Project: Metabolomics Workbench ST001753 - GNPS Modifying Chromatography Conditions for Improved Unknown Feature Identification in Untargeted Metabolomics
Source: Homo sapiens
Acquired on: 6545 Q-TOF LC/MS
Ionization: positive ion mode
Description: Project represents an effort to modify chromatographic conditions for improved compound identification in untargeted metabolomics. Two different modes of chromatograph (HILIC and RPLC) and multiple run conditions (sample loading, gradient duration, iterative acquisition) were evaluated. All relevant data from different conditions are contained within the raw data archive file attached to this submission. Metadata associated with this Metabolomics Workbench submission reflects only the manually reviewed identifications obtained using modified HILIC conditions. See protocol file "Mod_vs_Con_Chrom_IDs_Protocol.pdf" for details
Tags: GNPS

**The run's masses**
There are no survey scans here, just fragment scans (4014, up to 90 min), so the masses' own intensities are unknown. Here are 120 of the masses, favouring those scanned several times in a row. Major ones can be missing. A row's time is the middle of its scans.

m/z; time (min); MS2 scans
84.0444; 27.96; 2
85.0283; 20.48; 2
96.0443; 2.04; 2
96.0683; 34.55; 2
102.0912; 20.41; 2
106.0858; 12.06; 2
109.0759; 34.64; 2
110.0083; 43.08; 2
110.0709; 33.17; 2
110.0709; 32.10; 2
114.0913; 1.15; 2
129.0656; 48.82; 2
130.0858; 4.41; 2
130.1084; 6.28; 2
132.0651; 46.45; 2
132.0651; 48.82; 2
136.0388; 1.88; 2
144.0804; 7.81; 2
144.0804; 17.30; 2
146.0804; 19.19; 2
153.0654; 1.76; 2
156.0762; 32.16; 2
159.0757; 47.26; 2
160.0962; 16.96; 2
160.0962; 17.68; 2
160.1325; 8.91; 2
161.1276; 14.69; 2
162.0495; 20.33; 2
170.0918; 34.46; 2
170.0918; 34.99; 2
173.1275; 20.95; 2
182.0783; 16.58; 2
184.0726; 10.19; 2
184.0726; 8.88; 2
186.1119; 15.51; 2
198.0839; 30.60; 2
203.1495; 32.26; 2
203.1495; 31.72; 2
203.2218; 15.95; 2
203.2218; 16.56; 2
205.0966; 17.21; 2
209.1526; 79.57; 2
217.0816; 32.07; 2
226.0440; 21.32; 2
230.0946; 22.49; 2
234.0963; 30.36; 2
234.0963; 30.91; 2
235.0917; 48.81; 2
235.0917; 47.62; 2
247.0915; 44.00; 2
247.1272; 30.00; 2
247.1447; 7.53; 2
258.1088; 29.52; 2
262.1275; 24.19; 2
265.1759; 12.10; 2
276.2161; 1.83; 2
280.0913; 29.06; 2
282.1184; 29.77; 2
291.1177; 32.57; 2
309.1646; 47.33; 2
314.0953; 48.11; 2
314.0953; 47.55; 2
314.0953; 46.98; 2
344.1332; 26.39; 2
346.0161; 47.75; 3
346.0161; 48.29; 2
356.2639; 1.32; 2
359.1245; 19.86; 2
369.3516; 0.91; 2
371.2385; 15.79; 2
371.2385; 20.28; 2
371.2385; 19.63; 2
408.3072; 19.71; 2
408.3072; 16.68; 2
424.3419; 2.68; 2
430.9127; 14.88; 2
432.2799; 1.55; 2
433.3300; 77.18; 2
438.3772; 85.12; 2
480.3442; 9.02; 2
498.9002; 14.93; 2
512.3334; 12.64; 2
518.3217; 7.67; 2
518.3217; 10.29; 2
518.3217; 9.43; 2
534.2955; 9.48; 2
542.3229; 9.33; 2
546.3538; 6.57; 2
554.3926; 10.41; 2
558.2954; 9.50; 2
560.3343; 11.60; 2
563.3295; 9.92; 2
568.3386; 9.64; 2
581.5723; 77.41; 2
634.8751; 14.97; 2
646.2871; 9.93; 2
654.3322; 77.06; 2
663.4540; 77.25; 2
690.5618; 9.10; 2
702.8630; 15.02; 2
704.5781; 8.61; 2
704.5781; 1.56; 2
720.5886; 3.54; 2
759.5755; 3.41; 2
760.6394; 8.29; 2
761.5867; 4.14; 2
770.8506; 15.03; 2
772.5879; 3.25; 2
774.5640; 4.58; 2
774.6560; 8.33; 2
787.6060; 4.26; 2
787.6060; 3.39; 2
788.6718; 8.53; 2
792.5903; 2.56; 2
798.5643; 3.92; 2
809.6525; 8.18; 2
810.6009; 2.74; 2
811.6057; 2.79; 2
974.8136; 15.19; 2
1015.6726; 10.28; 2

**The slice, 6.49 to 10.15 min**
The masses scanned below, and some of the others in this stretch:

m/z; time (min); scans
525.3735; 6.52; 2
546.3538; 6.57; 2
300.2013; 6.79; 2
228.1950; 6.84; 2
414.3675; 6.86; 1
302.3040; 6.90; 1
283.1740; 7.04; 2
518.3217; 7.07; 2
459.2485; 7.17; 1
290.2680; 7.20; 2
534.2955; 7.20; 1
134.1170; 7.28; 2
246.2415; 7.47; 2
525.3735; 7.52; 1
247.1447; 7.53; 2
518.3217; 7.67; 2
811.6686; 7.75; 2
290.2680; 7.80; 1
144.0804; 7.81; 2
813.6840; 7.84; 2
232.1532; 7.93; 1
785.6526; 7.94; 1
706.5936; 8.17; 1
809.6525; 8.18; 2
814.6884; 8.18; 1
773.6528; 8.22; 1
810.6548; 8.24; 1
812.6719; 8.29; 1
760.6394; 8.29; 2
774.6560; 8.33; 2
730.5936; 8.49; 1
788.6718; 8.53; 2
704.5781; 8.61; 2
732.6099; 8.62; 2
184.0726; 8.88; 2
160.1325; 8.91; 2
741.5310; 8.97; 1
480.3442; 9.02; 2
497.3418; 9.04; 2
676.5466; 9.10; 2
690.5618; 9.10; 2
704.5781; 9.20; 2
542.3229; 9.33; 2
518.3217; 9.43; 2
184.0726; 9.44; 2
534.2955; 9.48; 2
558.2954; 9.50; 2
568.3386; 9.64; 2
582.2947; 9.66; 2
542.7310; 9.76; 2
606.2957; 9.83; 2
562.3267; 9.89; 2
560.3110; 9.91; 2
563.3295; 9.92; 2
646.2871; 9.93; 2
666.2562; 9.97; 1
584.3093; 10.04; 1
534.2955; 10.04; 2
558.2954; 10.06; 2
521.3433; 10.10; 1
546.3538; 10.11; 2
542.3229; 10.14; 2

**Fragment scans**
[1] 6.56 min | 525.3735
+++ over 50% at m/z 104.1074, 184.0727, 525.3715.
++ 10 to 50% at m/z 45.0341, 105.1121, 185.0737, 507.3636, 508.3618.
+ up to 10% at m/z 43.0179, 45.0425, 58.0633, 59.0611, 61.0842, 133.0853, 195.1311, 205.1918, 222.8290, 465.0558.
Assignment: Mass differences fit H2O to 507.3636. Small ions: 104.1074 C5H14NO+, 59.0611 C2H7N2+, 45.0341 C2H5O+, 43.0179 C2H3O+.

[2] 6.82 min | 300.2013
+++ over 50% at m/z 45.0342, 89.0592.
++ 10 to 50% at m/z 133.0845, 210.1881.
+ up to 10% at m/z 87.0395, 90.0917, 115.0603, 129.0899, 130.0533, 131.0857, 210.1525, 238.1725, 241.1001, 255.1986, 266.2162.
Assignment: Likely Hexaethylene glycol, OCCOCCOCCOCCOCCOCCO (C12H26O7, [M+NH4]+).
Structure candidates for C12H26O7 [M+NH4]+, most likely first:
- 0.88 Hexaethylene glycol, OCCOCCOCCOCCOCCOCCO
- 0.12 none of these
Peak formulas, by exact mass:
- 45.0342 C2H5O+
- 89.0592 C4H9O2+
- 131.0857 C10H11+

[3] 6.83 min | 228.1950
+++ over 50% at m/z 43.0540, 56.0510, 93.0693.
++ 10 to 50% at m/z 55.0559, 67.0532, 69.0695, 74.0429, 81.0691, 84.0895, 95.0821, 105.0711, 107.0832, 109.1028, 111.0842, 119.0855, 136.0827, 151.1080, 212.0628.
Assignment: The ion is C13H26NO2+.

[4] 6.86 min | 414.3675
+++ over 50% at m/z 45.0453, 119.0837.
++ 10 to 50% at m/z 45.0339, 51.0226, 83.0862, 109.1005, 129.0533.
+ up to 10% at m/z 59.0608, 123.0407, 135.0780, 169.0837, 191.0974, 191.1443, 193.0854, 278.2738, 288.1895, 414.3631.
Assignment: Small ions: 109.1005 C8H13+, 83.0862 C6H11+, 59.0608 C2H7N2+, 51.0226 C4H3+, 45.0339 C2H5O+.

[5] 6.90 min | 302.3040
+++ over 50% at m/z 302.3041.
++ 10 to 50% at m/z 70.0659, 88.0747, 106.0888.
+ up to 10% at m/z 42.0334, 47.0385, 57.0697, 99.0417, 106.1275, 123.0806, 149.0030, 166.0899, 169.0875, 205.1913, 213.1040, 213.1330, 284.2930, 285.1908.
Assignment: Ion C18H40NO2+, likely [M+H]+ of C18H39NO2; structure open.

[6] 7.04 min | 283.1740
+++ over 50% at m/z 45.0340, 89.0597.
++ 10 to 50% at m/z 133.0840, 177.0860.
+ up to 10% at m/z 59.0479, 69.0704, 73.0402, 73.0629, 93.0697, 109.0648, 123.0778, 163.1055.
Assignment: Ion formula probably C12H27O7+. The call may need more than this one scan.
Structure candidates for C12H26O7 [M+H]+, most likely first:
- 0.47 Hexaethylene glycol, OCCOCCOCCOCCOCCOCCO
- 0.53 none of these
Peak formulas, by exact mass:
- 45.0340 C2H5O+
- 69.0704 C5H9+
- 89.0597 C4H9O2+
- 109.0648 C7H9O+

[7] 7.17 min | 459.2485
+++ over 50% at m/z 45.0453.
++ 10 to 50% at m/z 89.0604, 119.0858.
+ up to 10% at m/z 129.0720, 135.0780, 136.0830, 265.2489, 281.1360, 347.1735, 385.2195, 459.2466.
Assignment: Small ions: 119.0858 C9H11+, 89.0604 C4H9O2+.

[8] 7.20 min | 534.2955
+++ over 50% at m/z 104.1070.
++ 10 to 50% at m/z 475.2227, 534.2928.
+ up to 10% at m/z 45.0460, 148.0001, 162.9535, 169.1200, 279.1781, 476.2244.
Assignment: Probably LPC 16:0, C24H50NO7P, as [M+K]+.
Peak formulas, by exact mass:
- 104.1070 C5H14NO+
- 475.2227 C21H41KO7P+
- 534.2928 C24H50KNO7P+ precursor

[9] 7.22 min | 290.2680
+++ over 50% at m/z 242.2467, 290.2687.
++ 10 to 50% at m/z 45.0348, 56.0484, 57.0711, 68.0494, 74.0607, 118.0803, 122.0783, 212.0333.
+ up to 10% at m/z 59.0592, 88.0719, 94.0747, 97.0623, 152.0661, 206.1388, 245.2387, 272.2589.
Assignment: The ion is C16H36NO3+. This scan alone may not settle the call.
Peak formulas, by exact mass:
- 56.0484 C3H6N+
- 68.0494 C4H6N+
- 74.0607 C3H8NO+
- 242.2467 C15H32NO+
- 272.2589 C16H34NO2+
- 290.2687 C16H36NO3+ precursor

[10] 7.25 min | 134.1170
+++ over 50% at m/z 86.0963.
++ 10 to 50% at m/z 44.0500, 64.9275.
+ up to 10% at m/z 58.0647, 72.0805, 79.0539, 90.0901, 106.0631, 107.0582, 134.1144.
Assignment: Ion C6H16NO2+, likely [M+H]+ of C6H15NO2; structure open.
Peak formulas, by exact mass:
- 44.0500 C2H6N+
- 72.0805 C4H10N+
- 86.0963 C5H12N+

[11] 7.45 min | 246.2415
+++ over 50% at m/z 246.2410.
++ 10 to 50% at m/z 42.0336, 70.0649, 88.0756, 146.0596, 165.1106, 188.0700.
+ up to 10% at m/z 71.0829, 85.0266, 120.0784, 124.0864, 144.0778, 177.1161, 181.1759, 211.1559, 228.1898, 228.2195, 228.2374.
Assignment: Ion formula probably C14H32NO2+. This scan alone may not settle the call.

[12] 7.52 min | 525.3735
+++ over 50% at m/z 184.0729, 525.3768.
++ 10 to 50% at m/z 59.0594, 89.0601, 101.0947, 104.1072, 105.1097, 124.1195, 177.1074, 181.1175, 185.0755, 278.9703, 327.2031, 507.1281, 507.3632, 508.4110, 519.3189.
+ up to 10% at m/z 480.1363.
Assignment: Mass differences fit H2O to 507.3632. Small ions: 104.1072 C5H14NO+, 89.0601 C4H9O2+, 59.0594 C2H7N2+.

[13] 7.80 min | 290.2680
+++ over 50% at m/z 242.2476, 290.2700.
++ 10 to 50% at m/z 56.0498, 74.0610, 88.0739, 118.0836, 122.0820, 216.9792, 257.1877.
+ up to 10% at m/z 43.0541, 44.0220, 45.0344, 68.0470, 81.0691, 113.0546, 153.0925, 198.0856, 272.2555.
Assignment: Ion formula probably C16H36NO3+. The call may need more than this one scan.

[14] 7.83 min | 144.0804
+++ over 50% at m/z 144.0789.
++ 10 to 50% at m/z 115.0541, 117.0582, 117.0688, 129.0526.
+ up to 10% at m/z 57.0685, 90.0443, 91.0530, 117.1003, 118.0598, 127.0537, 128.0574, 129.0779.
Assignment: Mass differences fit NH3 to 127.0537, HCN to 117.0688. Small ions: 127.0537 C10H7+, 115.0541 C9H7+.

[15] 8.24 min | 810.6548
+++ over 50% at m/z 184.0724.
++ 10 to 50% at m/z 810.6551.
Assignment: Probably SM 42:4;O2, C47H89N2O6P, as [M+H]+. What was isolated is the M+1 isotope of that ion.

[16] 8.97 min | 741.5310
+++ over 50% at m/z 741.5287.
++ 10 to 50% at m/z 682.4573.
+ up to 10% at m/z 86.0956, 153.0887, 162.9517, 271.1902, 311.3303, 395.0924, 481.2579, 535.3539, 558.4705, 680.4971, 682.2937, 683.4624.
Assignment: Mass differences fit C3H9N to 682.4573. Small ions: 86.0956 C5H12N+.

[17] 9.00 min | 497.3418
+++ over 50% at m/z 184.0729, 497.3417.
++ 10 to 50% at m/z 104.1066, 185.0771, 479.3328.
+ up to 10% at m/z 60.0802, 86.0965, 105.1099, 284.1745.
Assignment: Mass differences fit H2O to 479.3328. Small ions: 104.1066 C5H14NO+, 86.0965 C5H12N+.

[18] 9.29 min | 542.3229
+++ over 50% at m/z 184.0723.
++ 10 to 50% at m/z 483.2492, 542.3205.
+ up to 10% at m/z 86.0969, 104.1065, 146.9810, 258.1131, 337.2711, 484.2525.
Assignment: Ion formula probably C26H50NNaO7P+. Class: Glycerophospholipids.
Peak formulas, by exact mass:
- 146.9810 C2H5NaO4P+
- 483.2492 C23H41NaO7P+
- 542.3205 C26H50NNaO7P+ precursor

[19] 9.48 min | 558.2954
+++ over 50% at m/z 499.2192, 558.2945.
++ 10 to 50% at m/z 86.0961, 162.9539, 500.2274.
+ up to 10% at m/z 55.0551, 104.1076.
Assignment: Probably LPC 18:2, C26H50NO7P, as [M+K]+.
Peak formulas, by exact mass:
- 86.0961 C5H12N+
- 104.1076 C5H14NO+
- 499.2192 C23H41KO7P+
- 558.2945 C26H50KNO7P+ precursor

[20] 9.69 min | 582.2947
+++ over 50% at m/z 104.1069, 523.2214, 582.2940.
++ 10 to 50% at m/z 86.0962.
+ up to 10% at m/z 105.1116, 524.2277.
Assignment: Mass differences fit C3H9N to 523.2214. Small ions: 104.1069 C5H14NO+, 86.0962 C5H12N+.

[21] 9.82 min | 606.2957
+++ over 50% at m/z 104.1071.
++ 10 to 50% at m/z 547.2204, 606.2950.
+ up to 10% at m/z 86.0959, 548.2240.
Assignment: Mass differences fit C3H9N to 547.2204. Small ions: 104.1071 C5H14NO+, 86.0959 C5H12N+.

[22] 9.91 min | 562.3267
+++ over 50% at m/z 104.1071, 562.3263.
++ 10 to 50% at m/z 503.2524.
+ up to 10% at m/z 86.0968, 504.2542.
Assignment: A weak lead: LPC 18:0, C26H54NO7P, [M+K]+.
Peak formulas, by exact mass:
- 86.0968 C5H12N+
- 104.1071 C5H14NO+
- 503.2524 C23H45KO7P+
- 562.3263 C26H54KNO7P+ precursor

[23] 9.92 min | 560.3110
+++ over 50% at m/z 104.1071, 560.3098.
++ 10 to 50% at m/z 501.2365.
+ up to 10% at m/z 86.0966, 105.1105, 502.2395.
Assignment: Probably LPC 18:1, C26H52NO7P, as [M+K]+.
Peak formulas, by exact mass:
- 86.0966 C5H12N+
- 104.1071 C5H14NO+
- 501.2365 C23H43KO7P+
- 560.3098 C26H52KNO7P+ precursor

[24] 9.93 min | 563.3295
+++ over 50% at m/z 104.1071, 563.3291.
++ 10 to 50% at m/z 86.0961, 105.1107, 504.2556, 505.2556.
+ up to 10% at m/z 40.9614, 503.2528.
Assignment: A weak lead: LPC 18:0, C26H54NO7P, [M+K]+. What was isolated is the M+1 isotope of that ion.

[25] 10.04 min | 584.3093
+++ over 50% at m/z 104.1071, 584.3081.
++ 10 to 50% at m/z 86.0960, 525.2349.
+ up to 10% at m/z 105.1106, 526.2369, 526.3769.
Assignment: A weak lead: LPC 20:3, C28H52NO7P, [M+K]+. This ion alone may not settle the call.
Peak formulas, by exact mass:
- 86.0960 C5H12N+
- 104.1071 C5H14NO+
- 525.2349 C25H43KO7P+
- 584.3081 C28H52KNO7P+ precursor

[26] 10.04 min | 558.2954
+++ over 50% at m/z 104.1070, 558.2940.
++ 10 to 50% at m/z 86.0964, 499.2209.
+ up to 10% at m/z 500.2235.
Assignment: A weak lead: LPC 18:2, C26H50NO7P, [M+K]+.
Peak formulas, by exact mass:
- 86.0964 C5H12N+
- 104.1070 C5H14NO+
- 499.2209 C23H41KO7P+
- 558.2940 C26H50KNO7P+ precursor

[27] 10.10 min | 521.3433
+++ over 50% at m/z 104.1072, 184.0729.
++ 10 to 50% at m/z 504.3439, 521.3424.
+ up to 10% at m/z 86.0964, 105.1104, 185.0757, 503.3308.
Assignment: Small ions: 104.1072 C5H14NO+, 86.0964 C5H12N+.

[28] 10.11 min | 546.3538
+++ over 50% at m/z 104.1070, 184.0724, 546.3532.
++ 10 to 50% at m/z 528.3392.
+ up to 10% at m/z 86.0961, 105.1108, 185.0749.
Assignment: Appears at about the same time as scan 25, and together they fit one molecule, C28H52NO7P, as [M+K]+ there and [M+H]+ here. Lipid: LPC 20:3 (C28H52NO7P, [M+H]+).
Peak formulas, by exact mass:
- 86.0961 C5H12N+
- 104.1070 C5H14NO+
- 184.0724 C5H15NO4P+
- 546.3532 C28H53NO7P+ precursor

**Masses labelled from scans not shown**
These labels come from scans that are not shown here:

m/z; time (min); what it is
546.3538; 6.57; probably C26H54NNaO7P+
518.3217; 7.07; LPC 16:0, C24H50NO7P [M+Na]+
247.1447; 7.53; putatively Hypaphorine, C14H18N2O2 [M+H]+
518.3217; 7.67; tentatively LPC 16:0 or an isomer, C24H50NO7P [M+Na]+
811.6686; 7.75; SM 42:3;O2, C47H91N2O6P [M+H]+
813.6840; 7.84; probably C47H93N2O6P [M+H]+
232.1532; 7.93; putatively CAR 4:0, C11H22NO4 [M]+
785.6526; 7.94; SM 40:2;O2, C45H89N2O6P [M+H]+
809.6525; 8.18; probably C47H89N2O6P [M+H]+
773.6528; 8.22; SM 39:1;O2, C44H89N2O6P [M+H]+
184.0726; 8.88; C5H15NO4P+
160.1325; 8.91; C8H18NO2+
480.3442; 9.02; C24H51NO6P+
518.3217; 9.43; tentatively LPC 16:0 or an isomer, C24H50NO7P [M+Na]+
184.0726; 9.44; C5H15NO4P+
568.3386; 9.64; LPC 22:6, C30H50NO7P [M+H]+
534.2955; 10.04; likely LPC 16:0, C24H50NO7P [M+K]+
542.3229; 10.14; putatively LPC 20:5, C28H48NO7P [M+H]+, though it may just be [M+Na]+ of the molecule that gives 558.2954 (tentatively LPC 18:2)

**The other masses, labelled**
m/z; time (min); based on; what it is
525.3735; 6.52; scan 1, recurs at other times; not assigned (perhaps background, or a peak's tail)
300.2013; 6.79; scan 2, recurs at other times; likely Hexaethylene glycol, C12H26O7 [M+NH4]+, usually a lab contaminant (perhaps background, or a peak's tail)
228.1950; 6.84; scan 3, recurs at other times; probably C13H26NO2+ (perhaps background, or a peak's tail)
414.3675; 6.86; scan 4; not assigned
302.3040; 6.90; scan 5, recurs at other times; probably C18H39NO2 [M+H]+ (perhaps background, or a peak's tail)
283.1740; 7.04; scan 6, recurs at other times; tentatively C12H27O7+ (perhaps background, or a peak's tail)
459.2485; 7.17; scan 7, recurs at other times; not assigned (perhaps background, or a peak's tail)
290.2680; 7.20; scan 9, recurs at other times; probably C16H36NO3+ (perhaps background, or a peak's tail)
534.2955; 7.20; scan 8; likely LPC 16:0, C24H50NO7P [M+K]+
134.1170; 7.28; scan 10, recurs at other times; probably C6H15NO2 [M+H]+ (perhaps background, or a peak's tail)
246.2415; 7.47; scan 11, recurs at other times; tentatively C14H32NO2+ (perhaps background, or a peak's tail)
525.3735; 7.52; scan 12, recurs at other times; not assigned (perhaps background, or a peak's tail)
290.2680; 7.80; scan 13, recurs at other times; tentatively C16H36NO3+ (perhaps background, or a peak's tail)
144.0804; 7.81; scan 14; not assigned
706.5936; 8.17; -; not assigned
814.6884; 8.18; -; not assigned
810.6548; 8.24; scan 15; perhaps an isotope peak of C47H90N2O6P+
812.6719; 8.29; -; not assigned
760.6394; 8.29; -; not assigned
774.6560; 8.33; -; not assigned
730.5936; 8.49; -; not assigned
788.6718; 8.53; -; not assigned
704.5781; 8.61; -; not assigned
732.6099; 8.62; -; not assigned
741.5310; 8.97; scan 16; not assigned
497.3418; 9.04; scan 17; not assigned
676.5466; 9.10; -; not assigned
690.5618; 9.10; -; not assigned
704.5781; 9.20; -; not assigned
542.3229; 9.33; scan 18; tentatively C26H50NNaO7P+
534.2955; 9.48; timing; probably [M+K]+ of the molecule that gives 518.3217 (tentatively LPC 16:0 or an isomer)
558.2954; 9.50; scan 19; likely LPC 18:2, C26H50NO7P [M+K]+
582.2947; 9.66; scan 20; not assigned
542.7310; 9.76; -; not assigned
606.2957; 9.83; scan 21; not assigned
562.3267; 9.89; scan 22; tentatively LPC 18:0, C26H54NO7P [M+K]+
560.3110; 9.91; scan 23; likely LPC 18:1, C26H52NO7P [M+K]+
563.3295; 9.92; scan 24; perhaps an isotope peak of C26H54KNO7P+
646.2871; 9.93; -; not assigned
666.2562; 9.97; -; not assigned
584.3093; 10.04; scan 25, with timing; probably [M+K]+ of the molecule that gives 546.3538 (LPC 20:3)
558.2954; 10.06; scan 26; tentatively LPC 18:2, C26H50NO7P [M+K]+
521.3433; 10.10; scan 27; not assigned
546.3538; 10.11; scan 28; LPC 20:3, C28H52NO7P [M+H]+

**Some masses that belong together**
- At 9.43 min, 2 masses probably come from one molecule, tentatively LPC 16:0 or an isomer (C24H50NO7P): 518.3217 [M+Na]+ and 534.2955 [M+K]+.
- At 10.11 min, 2 masses probably come from one molecule, LPC 20:3 (C28H52NO7P): 546.3538 [M+H]+ and 584.3093 [M+K]+.